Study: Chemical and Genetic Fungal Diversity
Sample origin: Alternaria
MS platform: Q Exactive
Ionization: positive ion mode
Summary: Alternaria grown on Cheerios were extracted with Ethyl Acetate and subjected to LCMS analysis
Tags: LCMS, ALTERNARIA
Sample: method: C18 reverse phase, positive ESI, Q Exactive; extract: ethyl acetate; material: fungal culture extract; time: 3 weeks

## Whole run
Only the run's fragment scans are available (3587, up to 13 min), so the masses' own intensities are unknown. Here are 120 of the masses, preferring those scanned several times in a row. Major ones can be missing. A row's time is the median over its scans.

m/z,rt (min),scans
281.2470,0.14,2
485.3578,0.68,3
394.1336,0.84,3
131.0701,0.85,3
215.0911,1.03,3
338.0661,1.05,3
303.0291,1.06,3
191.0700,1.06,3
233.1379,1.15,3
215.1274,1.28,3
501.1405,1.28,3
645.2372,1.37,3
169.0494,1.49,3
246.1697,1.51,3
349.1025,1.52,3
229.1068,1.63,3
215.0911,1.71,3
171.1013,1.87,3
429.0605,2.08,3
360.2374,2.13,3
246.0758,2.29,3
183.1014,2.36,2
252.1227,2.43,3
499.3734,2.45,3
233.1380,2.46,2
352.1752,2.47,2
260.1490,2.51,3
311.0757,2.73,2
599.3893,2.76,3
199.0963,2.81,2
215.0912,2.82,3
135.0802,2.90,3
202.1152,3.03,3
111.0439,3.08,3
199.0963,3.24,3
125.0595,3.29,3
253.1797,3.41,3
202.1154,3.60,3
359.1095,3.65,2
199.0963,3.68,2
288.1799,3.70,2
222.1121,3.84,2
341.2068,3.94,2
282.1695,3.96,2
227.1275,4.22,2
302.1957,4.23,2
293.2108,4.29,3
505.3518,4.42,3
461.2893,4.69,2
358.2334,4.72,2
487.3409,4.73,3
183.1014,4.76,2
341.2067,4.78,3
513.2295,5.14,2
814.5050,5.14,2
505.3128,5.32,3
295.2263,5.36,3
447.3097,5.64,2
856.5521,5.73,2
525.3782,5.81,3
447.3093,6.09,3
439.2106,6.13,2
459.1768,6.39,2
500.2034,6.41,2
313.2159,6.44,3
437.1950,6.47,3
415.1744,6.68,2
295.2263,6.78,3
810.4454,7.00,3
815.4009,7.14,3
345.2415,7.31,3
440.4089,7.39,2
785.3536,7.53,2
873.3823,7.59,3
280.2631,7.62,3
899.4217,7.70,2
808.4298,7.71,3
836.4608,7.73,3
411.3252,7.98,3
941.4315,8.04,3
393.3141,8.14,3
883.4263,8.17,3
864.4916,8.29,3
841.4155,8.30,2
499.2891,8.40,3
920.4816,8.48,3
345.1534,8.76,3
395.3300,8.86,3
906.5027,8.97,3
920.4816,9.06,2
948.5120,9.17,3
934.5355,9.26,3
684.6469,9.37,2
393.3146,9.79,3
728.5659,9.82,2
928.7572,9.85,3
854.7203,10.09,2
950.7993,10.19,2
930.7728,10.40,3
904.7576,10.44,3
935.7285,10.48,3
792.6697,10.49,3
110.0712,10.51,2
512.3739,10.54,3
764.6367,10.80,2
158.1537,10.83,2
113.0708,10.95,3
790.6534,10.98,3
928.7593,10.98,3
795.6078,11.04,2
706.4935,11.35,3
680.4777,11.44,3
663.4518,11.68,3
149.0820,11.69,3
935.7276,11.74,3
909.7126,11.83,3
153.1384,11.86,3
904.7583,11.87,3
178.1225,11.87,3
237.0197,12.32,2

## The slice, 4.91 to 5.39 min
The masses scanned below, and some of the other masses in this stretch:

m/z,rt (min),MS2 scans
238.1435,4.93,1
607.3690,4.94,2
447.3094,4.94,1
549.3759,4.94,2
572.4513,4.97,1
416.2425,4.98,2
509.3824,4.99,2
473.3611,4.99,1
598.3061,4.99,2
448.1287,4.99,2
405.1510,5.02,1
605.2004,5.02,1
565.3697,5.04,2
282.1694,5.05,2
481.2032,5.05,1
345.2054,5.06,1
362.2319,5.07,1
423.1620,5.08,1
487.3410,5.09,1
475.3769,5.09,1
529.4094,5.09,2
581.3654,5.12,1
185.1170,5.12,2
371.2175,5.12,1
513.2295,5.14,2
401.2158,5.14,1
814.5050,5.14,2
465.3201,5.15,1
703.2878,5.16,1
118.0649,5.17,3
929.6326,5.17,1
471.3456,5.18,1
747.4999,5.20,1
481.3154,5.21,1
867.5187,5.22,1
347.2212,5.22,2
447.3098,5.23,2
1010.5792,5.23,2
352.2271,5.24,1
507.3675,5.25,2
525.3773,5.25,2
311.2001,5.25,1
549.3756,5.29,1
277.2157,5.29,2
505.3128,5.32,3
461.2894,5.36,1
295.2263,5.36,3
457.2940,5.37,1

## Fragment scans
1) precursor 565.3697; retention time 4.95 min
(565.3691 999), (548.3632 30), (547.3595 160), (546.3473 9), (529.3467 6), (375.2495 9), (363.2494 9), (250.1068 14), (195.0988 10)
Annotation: Likely formula C30H54O8 ([M+Na]+, ion C30H54NaO8+). Estimated probability 0.85. Class: Prenol lipids.
Fragment ions: 565.3691: precursor; 547.3595: C30H52NaO7+ loss of H2O; 375.2495: C21H36NaO4+; 363.2494: C20H36NaO4+; 195.0988: C9H16NaO3+

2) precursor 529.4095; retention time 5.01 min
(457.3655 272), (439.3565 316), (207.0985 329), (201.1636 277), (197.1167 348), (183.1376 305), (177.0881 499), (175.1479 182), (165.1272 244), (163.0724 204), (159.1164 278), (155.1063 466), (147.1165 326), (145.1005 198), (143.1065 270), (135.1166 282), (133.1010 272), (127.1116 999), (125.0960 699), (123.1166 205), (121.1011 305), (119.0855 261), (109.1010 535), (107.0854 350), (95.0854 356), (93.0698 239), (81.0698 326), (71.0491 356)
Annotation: Likely formula C30H56O7 ([M+H]+, ion C30H57O7+). Estimated probability 0.76. Class: Prenol lipids.
Fragment ions: 457.3655: C30H49O3+; 439.3565: C30H47O2+; 201.1636: C15H21+; 197.1167: C11H17O3+; 183.1376: C11H19O2+; 175.1479: C13H19+; 165.1272: C11H17O+; 159.1164: C12H15+; 155.1063: C9H15O2+; 147.1165: C11H15+; 145.1005: C11H13+; 143.1065: C8H15O2+; 135.1166: C10H15+; 133.1010: C10H13+; 127.1116: C8H15O+; 125.0960: C8H13O+; 123.1166: C9H15+; 119.0855: C9H11+; 109.1010: C8H13+; 107.0854: C8H11+; 95.0854: C7H11+; 93.0698: C7H9+; 81.0698: C6H9+; 71.0491: C4H7O+

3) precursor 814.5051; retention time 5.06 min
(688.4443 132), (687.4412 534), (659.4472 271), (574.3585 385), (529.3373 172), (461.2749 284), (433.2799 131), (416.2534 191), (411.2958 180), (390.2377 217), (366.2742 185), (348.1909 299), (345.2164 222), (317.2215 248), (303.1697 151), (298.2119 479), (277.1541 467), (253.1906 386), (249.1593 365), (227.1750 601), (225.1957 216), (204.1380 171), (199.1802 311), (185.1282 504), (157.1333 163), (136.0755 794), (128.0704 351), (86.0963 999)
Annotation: By mass alone: 157.1333 C8H17N2O+, 136.0755 C8H10NO+, 128.0704 C6H10NO2+, 86.0963 C5H12N+. Often a marker: 136.0755 (tyrosine immonium), 86.0963 (leucine or isoleucine immonium); isomers are possible.

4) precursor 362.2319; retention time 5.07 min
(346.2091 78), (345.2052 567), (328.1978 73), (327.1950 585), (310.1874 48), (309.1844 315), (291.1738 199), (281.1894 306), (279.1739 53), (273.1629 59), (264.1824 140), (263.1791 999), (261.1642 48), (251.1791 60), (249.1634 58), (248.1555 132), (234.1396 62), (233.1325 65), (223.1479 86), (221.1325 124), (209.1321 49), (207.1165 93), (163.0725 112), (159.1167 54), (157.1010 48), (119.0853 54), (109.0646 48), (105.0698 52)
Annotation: Likely formula C21H28O4 ([M+NH4]+, ion C21H32NO4+). Estimated probability 0.95.
Fragment ions: 345.2052: C21H29O4+ loss of NH3; 327.1950: C21H27O3+ loss of H2O + NH3; 309.1844: C21H25O2+ loss of 2 H2O + NH3; 291.1738: C21H23O+; 281.1894: C20H25O+; 279.1739: C20H23O+; 273.1629: C21H21+; 263.1791: C20H23+; 261.1642: C20H21+; 251.1791: C19H23+; 249.1634: C19H21+; 248.1555: C19H20+•; 233.1325: C18H17+; 159.1167: C12H15+; 157.1010: C12H13+; 119.0853: C9H11+; 109.0646: C7H9O+; 105.0698: C8H9+

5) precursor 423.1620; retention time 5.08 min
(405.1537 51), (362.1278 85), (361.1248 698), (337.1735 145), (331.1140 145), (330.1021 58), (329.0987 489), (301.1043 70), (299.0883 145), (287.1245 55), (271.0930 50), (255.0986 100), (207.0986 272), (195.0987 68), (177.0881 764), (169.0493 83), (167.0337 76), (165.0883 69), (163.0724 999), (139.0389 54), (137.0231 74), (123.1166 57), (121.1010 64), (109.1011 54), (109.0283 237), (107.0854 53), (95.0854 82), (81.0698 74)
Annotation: Tentative formulas, best first: C19H28NaO9+ 0.40. By mass alone: 169.0493 C8H9O4+, 139.0389 C7H7O3+, 123.1166 C9H15+, 109.1011 C8H13+, 109.0283 C6H5O2+, 107.0854 C8H11+, 95.0854 C7H11+, 81.0698 C6H9+.

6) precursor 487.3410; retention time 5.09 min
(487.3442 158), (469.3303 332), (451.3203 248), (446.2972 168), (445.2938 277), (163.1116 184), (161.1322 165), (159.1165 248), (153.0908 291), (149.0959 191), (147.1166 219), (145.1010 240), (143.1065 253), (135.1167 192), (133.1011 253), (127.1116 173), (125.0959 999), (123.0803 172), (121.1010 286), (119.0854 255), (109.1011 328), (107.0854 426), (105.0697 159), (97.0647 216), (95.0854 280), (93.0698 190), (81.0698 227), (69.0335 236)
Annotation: Ion formula C30H47O5+; adduct and structure open. Estimated probability 1.00.
Fragment ions: 487.3442: precursor; 469.3303: C30H45O4+ loss of H2O; 451.3203: C30H43O3+ loss of 2 H2O; 445.2938: C27H41O5+ loss of C3H6; 163.1116: C11H15O+; 161.1322: C12H17+; 159.1165: C12H15+; 153.0908: C9H13O2+; 149.0959: C10H13O+; 147.1166: C11H15+; 145.1010: C11H13+; 143.1065: C8H15O2+; 135.1167: C10H15+; 133.1011: C10H13+; 127.1116: C8H15O+; 125.0959: C8H13O+; 123.0803: C8H11O+; 119.0854: C9H11+; 109.1011: C8H13+; 107.0854: C8H11+; 105.0697: C8H9+; 97.0647: C6H9O+; 95.0854: C7H11+; 93.0698: C7H9+; 81.0698: C6H9+; 69.0335: C4H5O+

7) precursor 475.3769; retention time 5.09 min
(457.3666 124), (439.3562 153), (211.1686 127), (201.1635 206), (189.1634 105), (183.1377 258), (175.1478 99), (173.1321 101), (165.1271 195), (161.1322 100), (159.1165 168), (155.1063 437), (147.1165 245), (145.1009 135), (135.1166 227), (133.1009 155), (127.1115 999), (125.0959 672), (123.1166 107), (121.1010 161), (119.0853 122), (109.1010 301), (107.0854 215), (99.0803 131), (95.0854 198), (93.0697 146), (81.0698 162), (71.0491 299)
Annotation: Ion formula C30H51O4+; adduct and structure open. Estimated probability 1.00. Class: Prenol lipids.
Fragment ions: 457.3666: C30H49O3+ loss of H2O; 439.3562: C30H47O2+ loss of 2 H2O; 211.1686: C13H23O2+; 201.1635: C15H21+; 189.1634: C14H21+; 183.1377: C11H19O2+; 175.1478: C13H19+; 173.1321: C13H17+; 165.1271: C11H17O+; 161.1322: C12H17+; 159.1165: C12H15+; 155.1063: C9H15O2+; 147.1165: C11H15+; 145.1009: C11H13+; 135.1166: C10H15+; 133.1009: C10H13+; 127.1115: C8H15O+; 125.0959: C8H13O+; 123.1166: C9H15+; 119.0853: C9H11+; 109.1010: C8H13+; 107.0854: C8H11+; 99.0803: C6H11O+; 95.0854: C7H11+; 93.0697: C7H9+; 81.0698: C6H9+; 71.0491: C4H7O+

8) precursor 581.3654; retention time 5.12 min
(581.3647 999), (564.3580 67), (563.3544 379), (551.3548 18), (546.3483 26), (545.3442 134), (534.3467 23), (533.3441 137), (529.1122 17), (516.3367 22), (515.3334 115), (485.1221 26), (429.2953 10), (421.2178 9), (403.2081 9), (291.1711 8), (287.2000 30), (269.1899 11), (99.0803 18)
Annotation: Likely formula C30H54O9 ([M+Na]+, ion C30H54NaO9+). Estimated probability 0.96.
Fragment ions: 581.3647: precursor; 563.3544: C30H52NaO8+ loss of H2O; 551.3548: C29H52NaO8+ loss of CH2O; 533.3441: C29H50NaO7+ loss of CH4O2; 287.2000: C19H27O2+; 99.0803: C6H11O+

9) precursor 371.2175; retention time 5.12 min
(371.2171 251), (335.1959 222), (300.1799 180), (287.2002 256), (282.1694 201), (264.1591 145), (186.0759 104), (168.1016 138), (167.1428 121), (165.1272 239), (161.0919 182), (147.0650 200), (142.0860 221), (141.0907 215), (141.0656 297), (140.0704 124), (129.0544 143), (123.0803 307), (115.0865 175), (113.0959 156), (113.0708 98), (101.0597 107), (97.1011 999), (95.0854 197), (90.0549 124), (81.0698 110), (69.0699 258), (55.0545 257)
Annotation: Tentative formulas, best first: C18H31N2O6+ 0.34. Neutral losses: 2 H2O to 335.1959. By mass alone: 167.1428 C11H19O+, 165.1272 C11H17O+, 161.0919 C6H13N2O3+, 147.0650 C6H11O4+, 142.0860 C7H12NO2+, 141.0907 C8H13O2+, 141.0656 C6H9N2O2+, 140.0704 C7H10NO2+, 129.0544 C6H9O3+, 123.0803 C8H11O+, 115.0865 C5H11N2O+, 113.0959 C7H13O+, 113.0708 C5H9N2O+, 101.0597 C5H9O2+, 97.1011 C7H13+, 95.0854 C7H11+, 90.0549 C3H8NO2+, 81.0698 C6H9+, 69.0699 C5H9+, 55.0545 C4H7+.

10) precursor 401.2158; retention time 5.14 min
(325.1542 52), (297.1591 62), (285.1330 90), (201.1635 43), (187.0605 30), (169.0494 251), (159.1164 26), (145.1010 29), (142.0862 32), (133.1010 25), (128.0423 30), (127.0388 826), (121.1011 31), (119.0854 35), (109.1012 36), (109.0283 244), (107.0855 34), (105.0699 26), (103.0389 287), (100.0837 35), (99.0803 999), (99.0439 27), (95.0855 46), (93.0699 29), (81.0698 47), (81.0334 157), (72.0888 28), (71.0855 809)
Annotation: Likely formula C20H32O8 ([M+H]+, ion C20H33O8+). Estimated probability 0.72.
Fragment ions: 285.1330: C14H21O6+; 201.1635: C15H21+; 169.0494: C8H9O4+; 127.0388: C6H7O3+; 109.0283: C6H5O2+; 103.0389: C4H7O3+; 99.0803: C6H11O+; 95.0855: C7H11+; 81.0698: C6H9+; 81.0334: C5H5O+; 71.0855: C5H11+

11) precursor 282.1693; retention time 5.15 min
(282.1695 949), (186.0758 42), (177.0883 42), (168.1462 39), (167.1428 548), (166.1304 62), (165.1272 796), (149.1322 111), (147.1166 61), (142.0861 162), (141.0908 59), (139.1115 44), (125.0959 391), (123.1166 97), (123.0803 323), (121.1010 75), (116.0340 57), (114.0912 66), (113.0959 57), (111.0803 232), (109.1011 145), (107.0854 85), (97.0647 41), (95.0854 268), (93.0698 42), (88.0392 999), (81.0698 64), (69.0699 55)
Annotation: Ion formula C15H24NO4+; adduct and structure open. Estimated probability 0.99. Class: Carboxylic acids and derivatives.
Fragment ions: 282.1695: precursor; 186.0758: C8H12NO4+ loss of C7H12; 167.1428: C11H19O+; 165.1272: C11H17O+; 149.1322: C11H17+; 147.1166: C11H15+; 142.0861: C7H12NO2+; 141.0908: C8H13O2+; 139.1115: C9H15O+; 125.0959: C8H13O+; 123.1166: C9H15+; 123.0803: C8H11O+; 116.0340: C4H6NO3+; 114.0912: C6H12NO+; 113.0959: C7H13O+; 111.0803: C7H11O+; 109.1011: C8H13+; 107.0854: C8H11+; 97.0647: C6H9O+; 95.0854: C7H11+; 93.0698: C7H9+; 88.0392: C3H6NO2+; 81.0698: C6H9+; 69.0699: C5H9+

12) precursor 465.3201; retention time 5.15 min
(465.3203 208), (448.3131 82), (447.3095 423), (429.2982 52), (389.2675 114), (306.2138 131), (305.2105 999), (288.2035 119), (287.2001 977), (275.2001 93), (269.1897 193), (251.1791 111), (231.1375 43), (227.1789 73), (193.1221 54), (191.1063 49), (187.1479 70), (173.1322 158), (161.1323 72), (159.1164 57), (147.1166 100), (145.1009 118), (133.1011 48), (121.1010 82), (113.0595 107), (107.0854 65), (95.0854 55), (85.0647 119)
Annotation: Ion formula C27H45O6+; adduct and structure open. Estimated probability 1.00. Class: Steroids and steroid derivatives.
Fragment ions: 465.3203: precursor; 447.3095: C27H43O5+ loss of H2O; 429.2982: C27H41O4+ loss of 2 H2O; 389.2675: C24H37O4+ loss of C3H8O2; 305.2105: C19H29O3+; 287.2001: C19H27O2+; 275.2001: C18H27O2+; 251.1791: C19H23+; 231.1375: C15H19O2+; 227.1789: C17H23+; 193.1221: C12H17O2+; 191.1063: C12H15O2+; 187.1479: C14H19+; 173.1322: C13H17+; 161.1323: C12H17+; 159.1164: C12H15+; 147.1166: C11H15+; 145.1009: C11H13+; 133.1011: C10H13+; 113.0595: C6H9O2+; 107.0854: C8H11+; 95.0854: C7H11+; 85.0647: C5H9O+

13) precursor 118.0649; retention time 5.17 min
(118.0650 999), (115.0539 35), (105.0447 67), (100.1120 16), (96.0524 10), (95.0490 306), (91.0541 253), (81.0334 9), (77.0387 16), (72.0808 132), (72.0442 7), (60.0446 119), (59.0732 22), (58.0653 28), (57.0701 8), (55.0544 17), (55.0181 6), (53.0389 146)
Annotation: Ion formula C8H8N+; adduct and structure open. A better scan would help confirm this.

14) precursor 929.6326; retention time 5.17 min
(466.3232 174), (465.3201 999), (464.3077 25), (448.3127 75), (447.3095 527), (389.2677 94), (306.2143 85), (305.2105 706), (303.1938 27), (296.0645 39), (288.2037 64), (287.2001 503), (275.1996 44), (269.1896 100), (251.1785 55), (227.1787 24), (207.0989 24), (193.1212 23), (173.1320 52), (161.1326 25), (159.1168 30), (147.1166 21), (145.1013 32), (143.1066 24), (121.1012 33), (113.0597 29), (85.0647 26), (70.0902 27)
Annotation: Ion formula C54H89O12+; adduct and structure open. Estimated probability 0.95. Class: Steroids and steroid derivatives.
Fragment ions: 465.3201: C27H45O6+; 447.3095: C27H43O5+; 389.2677: C24H37O4+; 305.2105: C19H29O3+; 287.2001: C19H27O2+; 275.1996: C18H27O2+; 269.1896: C19H25O+; 251.1785: C19H23+; 173.1320: C13H17+

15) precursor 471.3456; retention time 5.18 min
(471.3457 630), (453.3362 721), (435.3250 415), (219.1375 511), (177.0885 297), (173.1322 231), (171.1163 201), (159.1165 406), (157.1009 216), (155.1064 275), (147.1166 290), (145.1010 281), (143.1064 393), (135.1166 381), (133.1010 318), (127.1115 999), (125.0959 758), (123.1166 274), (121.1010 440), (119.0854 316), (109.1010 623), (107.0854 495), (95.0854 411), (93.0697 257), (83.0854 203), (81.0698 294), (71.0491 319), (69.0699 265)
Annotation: Ion formula C30H47O4+; adduct and structure open. Estimated probability 1.00.
Fragment ions: 471.3457: precursor; 453.3362: C30H45O3+ loss of H2O; 435.3250: C30H43O2+ loss of 2 H2O; 219.1375: C14H19O2+; 173.1322: C13H17+; 171.1163: C13H15+; 159.1165: C12H15+; 157.1009: C12H13+; 155.1064: C9H15O2+; 147.1166: C11H15+; 145.1010: C11H13+; 143.1064: C8H15O2+; 135.1166: C10H15+; 133.1010: C10H13+; 127.1115: C8H15O+; 125.0959: C8H13O+; 123.1166: C9H15+; 119.0854: C9H11+; 109.1010: C8H13+; 107.0854: C8H11+; 95.0854: C7H11+; 93.0697: C7H9+; 83.0854: C6H11+; 81.0698: C6H9+; 71.0491: C4H7O+; 69.0699: C5H9+

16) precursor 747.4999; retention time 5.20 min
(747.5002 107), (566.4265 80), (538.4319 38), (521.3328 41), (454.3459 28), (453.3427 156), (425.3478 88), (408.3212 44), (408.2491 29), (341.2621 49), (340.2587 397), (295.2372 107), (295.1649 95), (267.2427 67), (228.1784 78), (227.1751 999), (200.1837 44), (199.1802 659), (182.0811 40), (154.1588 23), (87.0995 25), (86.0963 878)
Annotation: Likely formula C39H66N6O8 ([M+H]+, ion C39H67N6O8+). Estimated probability 0.99. Class: Polypeptides.
Fragment ions: 747.5002: precursor; 566.4265: C30H56N5O5+; 521.3328: C27H45N4O6+; 425.3478: C23H45N4O3+; 408.3212: C23H42N3O3+; 340.2587: C18H34N3O3+; 295.2372: C17H31N2O2+; 295.1649: C15H23N2O4+; 267.2427: C16H31N2O+; 227.1751: C12H23N2O2+; 199.1802: C11H23N2O+; 182.0811: C9H12NO3+; 86.0963: C5H12N+

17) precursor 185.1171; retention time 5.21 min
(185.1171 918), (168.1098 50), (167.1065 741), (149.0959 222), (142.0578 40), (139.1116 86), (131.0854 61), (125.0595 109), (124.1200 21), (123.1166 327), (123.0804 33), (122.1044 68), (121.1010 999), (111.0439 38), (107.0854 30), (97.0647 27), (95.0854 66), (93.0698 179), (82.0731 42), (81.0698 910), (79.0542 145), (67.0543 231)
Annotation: Likely formula C10H16O3 ([M+H]+, ion C10H17O3+). Estimated probability 0.94.
Fragment ions: 185.1171: precursor; 167.1065: C10H15O2+ loss of H2O; 149.0959: C10H13O+ loss of 2 H2O; 139.1116: C9H15O+ loss of CH2O2; 131.0854: C10H11+ loss of 3 H2O; 125.0595: C7H9O2+ loss of C3H8O; 123.1166: C9H15+ loss of CH2O3; 95.0854: C7H11+ loss of C3H6O3; 93.0698: C7H9+ loss of C3H8O3; 81.0698: C6H9+; 79.0542: C6H7+; 67.0543: C5H7+

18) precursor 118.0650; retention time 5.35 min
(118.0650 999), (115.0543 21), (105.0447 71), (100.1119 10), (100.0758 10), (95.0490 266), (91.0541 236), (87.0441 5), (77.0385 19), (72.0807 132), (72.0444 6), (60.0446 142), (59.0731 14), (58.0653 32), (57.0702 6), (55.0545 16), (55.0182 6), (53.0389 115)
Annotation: Best ion formula, uncertain: C8H8N+.

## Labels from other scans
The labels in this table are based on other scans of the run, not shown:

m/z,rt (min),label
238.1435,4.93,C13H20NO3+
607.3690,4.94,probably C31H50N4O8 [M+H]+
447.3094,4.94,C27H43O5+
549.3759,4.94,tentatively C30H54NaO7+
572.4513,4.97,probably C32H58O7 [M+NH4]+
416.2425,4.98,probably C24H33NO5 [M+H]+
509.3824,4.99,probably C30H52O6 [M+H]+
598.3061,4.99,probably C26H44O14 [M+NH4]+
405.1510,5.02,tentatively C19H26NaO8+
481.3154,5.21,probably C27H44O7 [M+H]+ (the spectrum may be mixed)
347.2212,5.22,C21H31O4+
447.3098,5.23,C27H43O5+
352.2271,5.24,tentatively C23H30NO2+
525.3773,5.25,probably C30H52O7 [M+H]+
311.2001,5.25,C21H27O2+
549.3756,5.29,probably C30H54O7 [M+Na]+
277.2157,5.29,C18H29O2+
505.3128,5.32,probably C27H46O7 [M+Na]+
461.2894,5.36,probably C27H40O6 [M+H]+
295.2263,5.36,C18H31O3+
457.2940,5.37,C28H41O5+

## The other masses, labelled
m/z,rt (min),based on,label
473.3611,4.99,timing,probably [M+H-2H2O]+ of the molecule that gives 509.3824 (C30H52O6)
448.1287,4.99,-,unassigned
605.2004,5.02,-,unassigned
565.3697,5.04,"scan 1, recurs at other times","probably C30H54O8 [M+Na]+ (perhaps background, or a peak's tail)"
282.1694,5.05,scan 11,C15H24NO4+
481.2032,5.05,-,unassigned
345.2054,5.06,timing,probably [M+H]+ of the molecule that gives 362.2319 (C21H28O4)
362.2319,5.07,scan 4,probably C21H28O4 [M+NH4]+
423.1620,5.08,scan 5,unassigned
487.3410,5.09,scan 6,C30H47O5+
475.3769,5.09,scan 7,C30H51O4+
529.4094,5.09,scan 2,probably C30H56O7 [M+H]+
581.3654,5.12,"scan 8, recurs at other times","probably C30H54O9 [M+Na]+ (perhaps background, or a peak's tail)"
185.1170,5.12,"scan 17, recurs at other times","probably C10H16O3 [M+H]+ (perhaps background, or a peak's tail)"
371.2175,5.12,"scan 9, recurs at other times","unassigned (perhaps background, or a peak's tail)"
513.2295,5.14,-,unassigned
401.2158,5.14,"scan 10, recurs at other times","probably C20H32O8 [M+H]+ (perhaps background, or a peak's tail)"
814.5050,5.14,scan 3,unassigned
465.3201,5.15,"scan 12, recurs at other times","C27H45O6+ (perhaps background, or a peak's tail)"
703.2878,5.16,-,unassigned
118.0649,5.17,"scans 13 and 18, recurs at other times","probably C8H8N+ (perhaps background, or a peak's tail)"
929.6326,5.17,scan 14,C54H89O12+
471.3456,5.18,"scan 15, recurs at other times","C30H47O4+ (perhaps background, or a peak's tail)"
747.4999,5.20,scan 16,probably C39H66N6O8 [M+H]+
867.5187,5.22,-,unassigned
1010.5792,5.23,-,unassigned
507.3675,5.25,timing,probably [M+H-H2O]+ of the molecule that gives 525.3773 (C30H52O7)

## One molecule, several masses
- At 4.99 min, 2 masses probably come from one molecule, C30H52O6: 509.3824 [M+H]+ and 473.3611 [M+H-2H2O]+.
- At 5.07 min, 2 masses probably come from one molecule, C21H28O4: 362.2319 [M+NH4]+ and 345.2054 [M+H]+.
- At 5.25 min, 2 masses probably come from one molecule, C30H52O7: 525.3773 [M+H]+ and 507.3675 [M+H-H2O]+.